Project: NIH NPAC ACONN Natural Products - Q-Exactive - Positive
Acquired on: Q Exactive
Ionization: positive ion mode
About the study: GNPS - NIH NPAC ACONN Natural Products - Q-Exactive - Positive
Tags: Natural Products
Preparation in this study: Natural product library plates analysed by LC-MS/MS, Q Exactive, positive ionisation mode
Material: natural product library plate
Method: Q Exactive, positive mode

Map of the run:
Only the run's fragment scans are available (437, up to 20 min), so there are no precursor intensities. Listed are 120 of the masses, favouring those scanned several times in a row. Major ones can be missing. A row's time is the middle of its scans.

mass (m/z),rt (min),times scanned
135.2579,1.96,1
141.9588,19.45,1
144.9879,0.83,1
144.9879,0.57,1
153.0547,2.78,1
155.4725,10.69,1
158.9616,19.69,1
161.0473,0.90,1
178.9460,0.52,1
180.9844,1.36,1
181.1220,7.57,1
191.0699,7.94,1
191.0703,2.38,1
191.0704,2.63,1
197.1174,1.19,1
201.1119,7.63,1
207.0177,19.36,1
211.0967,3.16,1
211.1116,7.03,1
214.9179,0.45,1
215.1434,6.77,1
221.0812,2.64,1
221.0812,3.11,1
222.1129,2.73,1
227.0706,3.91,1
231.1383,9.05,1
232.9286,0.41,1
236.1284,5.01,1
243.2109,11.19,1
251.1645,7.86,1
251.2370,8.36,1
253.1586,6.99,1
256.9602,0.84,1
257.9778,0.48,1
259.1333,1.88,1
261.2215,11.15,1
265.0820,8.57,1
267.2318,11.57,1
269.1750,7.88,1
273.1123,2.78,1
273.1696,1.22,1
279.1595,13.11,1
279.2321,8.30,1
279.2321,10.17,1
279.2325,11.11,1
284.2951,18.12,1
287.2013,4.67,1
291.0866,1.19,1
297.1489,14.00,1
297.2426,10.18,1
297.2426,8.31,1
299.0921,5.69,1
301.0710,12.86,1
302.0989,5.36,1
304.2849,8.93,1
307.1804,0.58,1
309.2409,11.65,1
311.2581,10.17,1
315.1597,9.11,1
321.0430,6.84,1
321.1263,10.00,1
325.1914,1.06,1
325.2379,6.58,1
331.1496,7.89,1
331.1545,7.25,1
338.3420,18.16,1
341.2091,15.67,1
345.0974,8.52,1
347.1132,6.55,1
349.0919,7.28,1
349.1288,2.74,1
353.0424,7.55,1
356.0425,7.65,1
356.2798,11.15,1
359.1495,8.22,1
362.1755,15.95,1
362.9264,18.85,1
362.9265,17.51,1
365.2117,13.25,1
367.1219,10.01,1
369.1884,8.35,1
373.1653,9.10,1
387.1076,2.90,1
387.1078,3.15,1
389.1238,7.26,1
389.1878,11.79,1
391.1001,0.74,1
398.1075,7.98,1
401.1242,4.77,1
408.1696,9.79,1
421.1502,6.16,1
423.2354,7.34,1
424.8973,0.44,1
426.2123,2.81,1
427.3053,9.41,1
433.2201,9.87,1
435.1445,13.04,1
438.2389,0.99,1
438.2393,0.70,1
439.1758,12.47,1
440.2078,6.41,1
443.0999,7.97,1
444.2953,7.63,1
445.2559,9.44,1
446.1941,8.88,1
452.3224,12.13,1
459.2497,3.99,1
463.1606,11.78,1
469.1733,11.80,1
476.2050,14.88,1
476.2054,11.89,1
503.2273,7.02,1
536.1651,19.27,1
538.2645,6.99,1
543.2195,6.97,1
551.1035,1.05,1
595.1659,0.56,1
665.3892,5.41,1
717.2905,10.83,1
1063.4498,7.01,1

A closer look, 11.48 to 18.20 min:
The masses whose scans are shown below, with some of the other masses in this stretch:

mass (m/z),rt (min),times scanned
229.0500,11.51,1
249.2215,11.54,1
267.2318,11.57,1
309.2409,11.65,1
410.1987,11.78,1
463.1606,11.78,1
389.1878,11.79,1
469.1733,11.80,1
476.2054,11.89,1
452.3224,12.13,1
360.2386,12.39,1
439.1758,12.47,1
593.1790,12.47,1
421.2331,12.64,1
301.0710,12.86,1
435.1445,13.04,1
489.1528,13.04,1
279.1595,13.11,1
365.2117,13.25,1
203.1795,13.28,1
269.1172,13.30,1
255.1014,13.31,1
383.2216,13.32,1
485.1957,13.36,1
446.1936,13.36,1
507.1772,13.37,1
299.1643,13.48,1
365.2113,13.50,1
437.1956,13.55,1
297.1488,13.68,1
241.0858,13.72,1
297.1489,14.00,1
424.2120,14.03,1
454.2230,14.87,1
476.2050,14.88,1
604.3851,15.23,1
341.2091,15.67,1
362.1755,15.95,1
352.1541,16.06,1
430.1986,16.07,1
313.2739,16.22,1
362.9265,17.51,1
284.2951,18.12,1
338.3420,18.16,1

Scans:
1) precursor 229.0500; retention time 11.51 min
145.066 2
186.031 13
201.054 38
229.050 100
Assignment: Composition C13H9O4+; not identified further.
Candidates, with the chance of each: 3-(7-methoxy-2-oxochromen-3-yl)prop-2-ynal, COc1ccc2cc(C#CC=O)c(=O)oc2c1 as [M+H]+: 7%; 7-acetyl-4,8-dihydroxy-6-methylnaphthalene-1,2-dione, CC(=O)c1c(C)cc2c(c1O)C(=O)C(=O)C=C2O as [M+H-H2O]+: 5%; COc1ccc2c3occc=3c(=O)c(=O)c2c1 as [M+H]+: 3%; none of these: 85%
Fragment ions: 229.050 C13H9O4+ (precursor); 201.054 C12H9O3+ loss of CO; 186.031 C11H6O3+•; 145.066 C10H9O+ loss of C3O3

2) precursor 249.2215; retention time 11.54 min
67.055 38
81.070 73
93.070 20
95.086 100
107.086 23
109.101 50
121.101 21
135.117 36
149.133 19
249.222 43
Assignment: Composition C17H29O+; not identified further.
Fragment ions: 249.222 C17H29O+ (precursor); 149.133 C11H17+; 135.117 C10H15+; 121.101 C9H13+; 109.101 C8H13+; 107.086 C8H11+; 95.086 C7H11+; 93.070 C7H9+; 81.070 C6H9+; 67.055 C5H7+

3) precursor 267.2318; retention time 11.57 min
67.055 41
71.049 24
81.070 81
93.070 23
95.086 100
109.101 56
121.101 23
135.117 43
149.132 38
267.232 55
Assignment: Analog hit: FA 18:2;O | [M+H-H2O]+ | delta -12.0000 | -C. (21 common, 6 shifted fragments) Ion formula C17H31O2+. The scaffold is a hypothesis.
Fragment ions: 267.232 C17H31O2+ (precursor); 149.132 C11H17+; 135.117 C10H15+; 121.101 C9H13+; 109.101 C8H13+; 95.086 C7H11+; 93.070 C7H9+; 81.070 C6H9+; 71.049 C4H7O+; 67.055 C5H7+

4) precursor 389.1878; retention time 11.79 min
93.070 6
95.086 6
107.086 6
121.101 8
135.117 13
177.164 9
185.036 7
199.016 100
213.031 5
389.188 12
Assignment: Composition C23H30ClO3+; not identified further. Class: Prenol lipids.
Fragment ions: 389.188 C23H30ClO3+ (precursor); 213.031 C10H10ClO3+; 199.016 C9H8ClO3+; 185.036 C9H10ClO2+; 177.164 C13H21+; 135.117 C10H15+; 121.101 C9H13+; 107.086 C8H11+; 95.086 C7H11+; 93.070 C7H9+

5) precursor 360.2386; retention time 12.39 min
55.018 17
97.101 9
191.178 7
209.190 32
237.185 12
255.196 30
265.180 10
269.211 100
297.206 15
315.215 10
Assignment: Likely formula C18H30O6 ([M+NH4]+, ion C18H34NO6+).
Candidates for C18H30O6 [M+NH4]+, with the chance of each: 2-(2-methoxycarbonyl-5-oxooxolan-2-yl)dodecanoic acid, CCCCCCCCCCC(C(=O)O)C1(C(=O)OC)CCC(=O)O1: 21%; 2-(1-carboxydodecyl)-5-oxooxolane-2-carboxylic acid, CCCCCCCCCCCC(C(=O)O)C1(C(=O)O)CCC(=O)O1: 10%; CCCCCCCCCCC(C(=O)OC)C1(C(=O)O)CCC(=O)O1 (in silico): 3%; none of these: 66%
Fragment ions: 297.206 C17H29O4+ loss of CH5NO2; 269.211 C16H29O3+ loss of C2H5NO3; 265.180 C16H25O3+; 255.196 C15H27O3+; 237.185 C15H25O2+; 209.190 C14H25O+; 191.178 C14H23+; 97.101 C7H13+; 55.018 C3H3O+

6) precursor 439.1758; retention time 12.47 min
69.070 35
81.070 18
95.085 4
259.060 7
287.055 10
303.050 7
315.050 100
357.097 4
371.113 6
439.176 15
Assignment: Likely formula C25H26O7 ([M+H]+, ion C25H27O7+).
Candidates for C25H26O7 [M+H]+, with the chance of each: CC(C)=CCCC(C)=CCc1cc(-c2oc3cc(O)cc(O)c3c(=O)c2O)cc(O)c1O: 8%; CC(C)=CCCC(C)=CCc1c(O)cc2oc(-c3ccc(O)c(O)c3)c(O)c(=O)c2c1O: 5%; none of these: 87%
Fragment ions: 439.176 C25H27O7+ (precursor); 371.113 C20H19O7+ loss of C5H8; 357.097 C19H17O7+ loss of C6H10; 315.050 C16H11O7+; 303.050 C15H11O7+; 287.055 C15H11O6+; 259.060 C14H11O5+; 95.085 C7H11+; 81.070 C6H9+; 69.070 C5H9+

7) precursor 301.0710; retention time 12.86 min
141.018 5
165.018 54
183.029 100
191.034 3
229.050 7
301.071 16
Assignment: Composition C16H13O6+; not identified further.
Fragment ions: 301.071 C16H13O6+ (precursor); 229.050 C13H9O4+ loss of C3H4O2; 183.029 C8H7O5+; 165.018 C8H5O4+; 141.018 C6H5O4+

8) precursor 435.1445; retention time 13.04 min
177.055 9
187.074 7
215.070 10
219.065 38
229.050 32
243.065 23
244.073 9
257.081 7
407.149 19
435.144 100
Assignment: Tentative composition C25H23O7+.
Fragment ions: 435.144 C25H23O7+ (precursor); 407.149 C24H23O6+ loss of CO; 257.081 C15H13O4+; 244.073 C14H12O4+•; 243.065 C14H11O4+; 229.050 C13H9O4+; 219.065 C12H11O4+; 215.070 C13H11O3+; 187.074 C12H11O2+; 177.055 C10H9O3+

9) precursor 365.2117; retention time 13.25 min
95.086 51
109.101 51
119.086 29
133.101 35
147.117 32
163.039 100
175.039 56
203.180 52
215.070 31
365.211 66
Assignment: Putatively 7-[(6-hydroxy-5,5,8a-trimethyl-2-methylidene-3,4,4a,6,7,8-hexahydro-1H-naphthalen-1-yl)methoxy]chromen-2-one (C24H30O4, [M+H-H2O]+): C=C1CCC2C(C)(C)C(O)CCC2(C)C1COc1ccc2ccc(=O)oc2c1.
Fragment ions: 365.211 C24H29O3+ (precursor); 215.070 C13H11O3+; 203.180 C15H23+; 175.039 C10H7O3+ (*COc1ccc2ccc(=O)oc2c1); 163.039 C9H7O3+ (*Oc1ccc2ccc(=O)oc2c1); 147.117 C11H15+; 133.101 C10H13+; 119.086 C9H11+; 109.101 C8H13+; 95.086 C7H11+

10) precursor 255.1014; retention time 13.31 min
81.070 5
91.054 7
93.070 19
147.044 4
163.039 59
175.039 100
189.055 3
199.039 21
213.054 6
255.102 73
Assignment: Composition C16H15O3+; not identified further.
Fragment ions: 255.102 C16H15O3+ (precursor); 213.054 C13H9O3+ loss of C3H6; 199.039 C12H7O3+ loss of C4H8; 175.039 C10H7O3+ loss of C6H8; 163.039 C9H7O3+ loss of C7H8; 147.044 C9H7O2+; 93.070 C7H9+; 91.054 C7H7+; 81.070 C6H9+

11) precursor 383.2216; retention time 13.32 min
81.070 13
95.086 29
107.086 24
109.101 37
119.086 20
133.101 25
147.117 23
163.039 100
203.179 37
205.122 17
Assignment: Comes out with scan 9, and the two masses fit one molecule, C24H30O4, as [M+H-H2O]+ there and [M+H]+ here. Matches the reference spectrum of 7-[(6-hydroxy-5,5,8a-trimethyl-2-methylidene-3,4,4a,6,7,8-hexahydro-1H-naphthalen-1-yl)methoxy]chromen-2-one. Formula C24H30O4, ion [M+H]+, structure C=C1CCC2C(C)(C)C(O)CCC2(C)C1COc1ccc2ccc(=O)oc2c1. Compound class: Phenylpropanoids and polyketides > Coumarins and derivatives.
Fragment ions: 205.122 C13H17O2+; 203.179 C15H23+; 163.039 C9H7O3+ (*Oc1ccc2ccc(=O)oc2c1); 147.117 C11H15+; 133.101 C10H13+; 119.086 C9H11+; 109.101 C8H13+; 107.086 C8H11+; 95.086 C7H11+; 81.070 C6H9+

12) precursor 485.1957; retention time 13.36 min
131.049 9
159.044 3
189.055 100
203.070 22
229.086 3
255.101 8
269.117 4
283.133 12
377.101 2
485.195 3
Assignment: Likely formula C30H28O6 ([M+H]+, ion C30H29O6+). Class: Coumarins and derivatives.
Candidates for C30H28O6 [M+H]+, with the chance of each: Thamnosin, COc1cc2oc(=O)ccc2cc1C=CC1(C)CCC(C)=CC1c1cc2ccc(=O)oc2cc1OC: 7%; C=C(C)C1C(c2c(OC)ccc3ccc(=O)oc23)C=C(C)CC1c1c(OC)ccc2ccc(=O)oc12: 4%; COc1ccc2ccc(=O)oc2c1C=CC1(C)CCC(C)=CC1c1c(OC)ccc2ccc(=O)oc12: 4%; none of these: 85%
Fragment ions: 485.195 C30H29O6+ (precursor); 283.133 C18H19O3+; 255.101 C16H15O3+; 203.070 C12H11O3+; 189.055 C11H9O3+; 131.049 C9H7O+

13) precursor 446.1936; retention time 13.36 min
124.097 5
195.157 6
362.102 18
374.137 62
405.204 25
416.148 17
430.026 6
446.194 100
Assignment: Tentative composition C25H29NNaO5+.
Fragment ions: 446.194 C25H29NNaO5+ (precursor); 416.148 C23H23NNaO5+ loss of C2H6; 374.137 C21H21NNaO4+ loss of C4H8O

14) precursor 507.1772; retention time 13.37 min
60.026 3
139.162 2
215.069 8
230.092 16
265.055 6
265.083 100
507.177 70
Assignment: Comes out with scan 12, and together they fit one molecule, C30H28O6, as [M+H]+ there and [M+Na]+ here. So this ion is probably C30H28NaO6+.
Fragment ions: 507.177 C30H28NaO6+ (precursor); 265.083 C15H14NaO3+; 230.092 C12H15NaO3+•; 215.069 C11H12NaO3+

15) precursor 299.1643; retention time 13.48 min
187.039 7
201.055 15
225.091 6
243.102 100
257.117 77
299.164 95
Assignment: Likely formula C19H22O3 ([M+H]+, ion C19H23O3+). Class: Coumarins and derivatives.
Candidates for C19H22O3 [M+H]+, with the chance of each: C=CC(C)(C)c1cc2cc(CC=C(C)C)c(O)cc2oc1=O: 15%; none of these: 85%
Fragment ions: 299.164 C19H23O3+ (precursor); 257.117 C16H17O3+ loss of C3H6; 243.102 C15H15O3+ loss of C4H8; 225.091 C15H13O2+ loss of C4H10O; 201.055 C12H9O3+ loss of C7H14; 187.039 C11H7O3+

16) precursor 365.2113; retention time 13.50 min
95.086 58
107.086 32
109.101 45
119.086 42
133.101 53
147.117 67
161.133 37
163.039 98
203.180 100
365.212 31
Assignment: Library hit: 7-[(6-hydroxy-5,5,8a-trimethyl-2-methylidene-3,4,4a,6,7,8-hexahydro-1H-naphthalen-1-yl)methoxy]chromen-2-one; C24H30O4; [M+H-H2O]+; C1(COc2ccc3ccc(=O)oc3c2)C(=C)CCC2C(C)(C)C(O)CCC12C.
Fragment ions: 365.212 C24H29O3+ (precursor); 203.180 C15H23+; 163.039 C9H7O3+ (*Oc1ccc2ccc(=O)oc2c1); 161.133 C12H17+; 147.117 C11H15+; 133.101 C10H13+; 119.086 C9H11+; 109.101 C8H13+; 107.086 C8H11+; 95.086 C7H11+

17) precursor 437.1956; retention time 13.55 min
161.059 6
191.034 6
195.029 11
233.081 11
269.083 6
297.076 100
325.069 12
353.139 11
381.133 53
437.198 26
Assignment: Tentative composition C26H29O6+.
Candidates for C26H28O6 [M+H]+, with the chance of each: COc1ccc(-c2cc(=O)c3c(O)c(CC=C(C)C)c(O)cc3o2)c(CC=C(C)C)c1O: 18%; none of these: 82%
Fragment ions: 437.198 C26H29O6+ (precursor); 381.133 C22H21O6+ loss of C4H8; 353.139 C21H21O5+ loss of C5H8O; 297.076 C17H13O5+; 233.081 C13H13O4+; 195.029 C9H7O5+; 191.034 C10H7O4+; 161.059 C10H9O2+

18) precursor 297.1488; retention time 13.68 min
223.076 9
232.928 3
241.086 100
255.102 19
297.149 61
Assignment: Composition C19H21O3+; not identified further.
Fragment ions: 297.149 C19H21O3+ (precursor); 255.102 C16H15O3+ loss of C3H6; 241.086 C15H13O3+ loss of C4H8; 223.076 C15H11O2+ loss of C4H10O

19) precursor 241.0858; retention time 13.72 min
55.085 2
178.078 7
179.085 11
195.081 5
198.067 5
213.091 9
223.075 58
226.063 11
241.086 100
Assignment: Composition C15H13O3+; not identified further.
Fragment ions: 241.086 C15H13O3+ (precursor); 226.063 C14H10O3+•; 223.075 C15H11O2+ loss of H2O; 213.091 C14H13O2+ loss of CO; 195.081 C14H11O+ loss of CH2O2; 179.085 C14H11+ loss of CH2O3; 178.078 C14H10+•

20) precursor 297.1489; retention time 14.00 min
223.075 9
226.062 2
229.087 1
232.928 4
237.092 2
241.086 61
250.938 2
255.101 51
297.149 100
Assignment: Composition C19H21O3+; not identified further. Class: Coumarins and derivatives.
Fragment ions: 297.149 C19H21O3+ (precursor); 255.101 C16H15O3+ loss of C3H6; 241.086 C15H13O3+ loss of C4H8; 223.075 C15H11O2+ loss of C4H10O

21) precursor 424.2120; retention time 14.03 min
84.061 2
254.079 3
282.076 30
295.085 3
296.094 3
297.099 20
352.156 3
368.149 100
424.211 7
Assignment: Likely formula C25H29NO5 ([M+H]+, ion C25H30NO5+).
Fragment ions: 424.211 C25H30NO5+ (precursor); 368.149 C21H22NO5+ loss of C4H8; 297.099 C17H15NO4+•; 282.076 C16H12NO4+

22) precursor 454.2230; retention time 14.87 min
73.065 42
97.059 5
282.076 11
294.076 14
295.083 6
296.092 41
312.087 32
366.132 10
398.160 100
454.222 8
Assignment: Tentative composition C26H32NO6+.
Fragment ions: 454.222 C26H32NO6+ (precursor); 398.160 C22H24NO6+ loss of C4H8; 366.132 C21H20NO5+ loss of C5H12O; 312.087 C17H14NO5+; 296.092 C17H14NO4+; 294.076 C17H12NO4+; 282.076 C16H12NO4+; 73.065 C4H9O+

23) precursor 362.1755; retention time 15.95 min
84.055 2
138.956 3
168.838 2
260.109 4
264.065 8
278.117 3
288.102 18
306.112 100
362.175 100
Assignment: Tentative composition C23H24NO3+.
Fragment ions: 362.175 C23H24NO3+ (precursor); 306.112 C19H16NO3+ loss of C4H8; 288.102 C19H14NO2+ loss of C4H10O; 264.065 C16H10NO3+ loss of C7H14

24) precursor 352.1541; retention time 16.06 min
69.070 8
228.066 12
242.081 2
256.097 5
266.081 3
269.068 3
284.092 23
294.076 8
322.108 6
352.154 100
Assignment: Composition C21H22NO4+; not identified further.
Fragment ions: 352.154 C21H22NO4+ (precursor); 322.108 C19H16NO4+ loss of C2H6; 294.076 C17H12NO4+ loss of C4H10; 284.092 C16H14NO4+ loss of C5H8; 269.068 C15H11NO4+•; 266.081 C16H12NO3+ loss of C5H10O; 256.097 C15H14NO3+ loss of C6H8O; 242.081 C14H12NO3+; 228.066 C13H10NO3+; 69.070 C5H9+

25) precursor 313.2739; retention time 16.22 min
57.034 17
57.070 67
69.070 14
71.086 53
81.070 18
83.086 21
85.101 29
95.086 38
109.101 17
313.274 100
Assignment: Composition C19H37O3+; not identified further. Class: Glycerolipids.
Fragment ions: 313.274 C19H37O3+ (precursor); 109.101 C8H13+; 95.086 C7H11+; 85.101 C6H13+; 83.086 C6H11+; 81.070 C6H9+; 71.086 C5H11+; 69.070 C5H9+; 57.070 C4H9+; 57.034 C3H5O+

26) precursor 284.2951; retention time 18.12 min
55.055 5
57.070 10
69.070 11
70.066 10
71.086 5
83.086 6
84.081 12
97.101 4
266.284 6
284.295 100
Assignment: Likely formula C18H37NO ([M+H]+, ion C18H38NO+).
Candidates for C18H37NO [M+H]+, with the chance of each: N-octadecylidenehydroxylamine, CCCCCCCCCCCCCCCCCC=NO: 18%; none of these: 82%
Fragment ions: 284.295 C18H38NO+ (precursor); 266.284 C18H36N+ loss of H2O; 97.101 C7H13+; 84.081 C5H10N+; 83.086 C6H11+; 71.086 C5H11+; 70.066 C4H8N+; 69.070 C5H9+; 57.070 C4H9+; 55.055 C4H7+

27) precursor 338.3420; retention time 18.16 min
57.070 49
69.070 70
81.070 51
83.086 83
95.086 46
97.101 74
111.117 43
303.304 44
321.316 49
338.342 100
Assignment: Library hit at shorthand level: FA 22:1 amide | C22H43NO | [M+H]+. The chain is known only by its carbons and double bonds.
Fragment ions: 338.342 C22H44NO+ (precursor); 321.316 C22H41O+ loss of NH3; 111.117 C8H15+; 97.101 C7H13+; 95.086 C7H11+; 83.086 C6H11+; 81.070 C6H9+; 69.070 C5H9+; 57.070 C4H9+

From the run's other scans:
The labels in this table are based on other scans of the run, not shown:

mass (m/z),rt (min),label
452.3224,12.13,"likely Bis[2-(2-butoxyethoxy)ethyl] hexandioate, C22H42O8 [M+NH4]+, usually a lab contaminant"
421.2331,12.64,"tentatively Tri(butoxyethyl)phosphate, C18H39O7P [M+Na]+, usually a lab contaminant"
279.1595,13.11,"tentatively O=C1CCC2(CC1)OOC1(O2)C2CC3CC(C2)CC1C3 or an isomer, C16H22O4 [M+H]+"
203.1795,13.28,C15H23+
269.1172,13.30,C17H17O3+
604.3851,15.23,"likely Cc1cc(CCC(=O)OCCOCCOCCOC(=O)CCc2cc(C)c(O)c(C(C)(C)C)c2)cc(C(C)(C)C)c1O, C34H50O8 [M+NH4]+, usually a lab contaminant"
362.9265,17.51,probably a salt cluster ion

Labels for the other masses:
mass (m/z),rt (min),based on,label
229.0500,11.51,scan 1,C13H9O4+
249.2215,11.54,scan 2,C17H29O+
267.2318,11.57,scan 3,C17H31O2+
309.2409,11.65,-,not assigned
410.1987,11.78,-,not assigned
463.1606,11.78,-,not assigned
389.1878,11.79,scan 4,C23H30ClO3+
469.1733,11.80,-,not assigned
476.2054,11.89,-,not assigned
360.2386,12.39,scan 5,probably C18H30O6 [M+NH4]+
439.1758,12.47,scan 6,probably C25H26O7 [M+H]+
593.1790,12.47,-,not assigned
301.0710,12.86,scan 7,C16H13O6+
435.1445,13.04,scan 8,tentatively C25H23O7+
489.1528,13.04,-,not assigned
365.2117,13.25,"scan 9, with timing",probably [M+H-H2O]+ of the molecule that gives 383.2216 (C24H30O4)
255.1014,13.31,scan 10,C16H15O3+
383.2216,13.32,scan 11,"putatively 7-[(6-hydroxy-5,5,8a-trimethyl-2-methylidene-3,4,4a,6,7,8-hexahydro-1H-naphthalen-1-yl)methoxy]chromen-2-one, C24H30O4 [M+H]+"
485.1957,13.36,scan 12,probably C30H28O6 [M+H]+
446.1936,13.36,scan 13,tentatively C25H29NNaO5+
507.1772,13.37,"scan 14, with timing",probably [M+Na]+ of the molecule that gives 485.1957 (C30H28O6)
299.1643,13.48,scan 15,probably C19H22O3 [M+H]+
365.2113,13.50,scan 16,"putatively 7-[(6-hydroxy-5,5,8a-trimethyl-2-methylidene-3,4,4a,6,7,8-hexahydro-1H-naphthalen-1-yl)methoxy]chromen-2-one, C24H30O4 [M+H-H2O]+"
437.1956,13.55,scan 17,tentatively C26H29O6+
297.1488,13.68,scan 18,C19H21O3+
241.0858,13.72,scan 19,C15H13O3+
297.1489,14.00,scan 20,C19H21O3+
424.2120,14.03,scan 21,probably C25H29NO5 [M+H]+
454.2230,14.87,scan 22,tentatively C26H32NO6+
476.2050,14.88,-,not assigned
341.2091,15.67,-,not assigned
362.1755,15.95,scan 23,tentatively C23H24NO3+
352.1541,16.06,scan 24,C21H22NO4+
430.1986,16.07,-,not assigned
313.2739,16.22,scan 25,C19H37O3+
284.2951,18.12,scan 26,probably C18H37NO [M+H]+
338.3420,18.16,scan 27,"putatively FA 22:1 amide, C22H43NO [M+H]+, usually a lab contaminant"

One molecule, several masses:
- At 13.32 min, 2 masses probably come from one molecule, putatively 7-[(6-hydroxy-5,5,8a-trimethyl-2-methylidene-3,4,4a,6,7,8-hexahydro-1H-naphthalen-1-yl)methoxy]chromen-2-one (C24H30O4): 383.2216 [M+H]+ and 365.2117 [M+H-H2O]+.
- At 13.36 min, 2 masses probably come from one molecule, C30H28O6: 485.1957 [M+H]+ and 507.1772 [M+Na]+.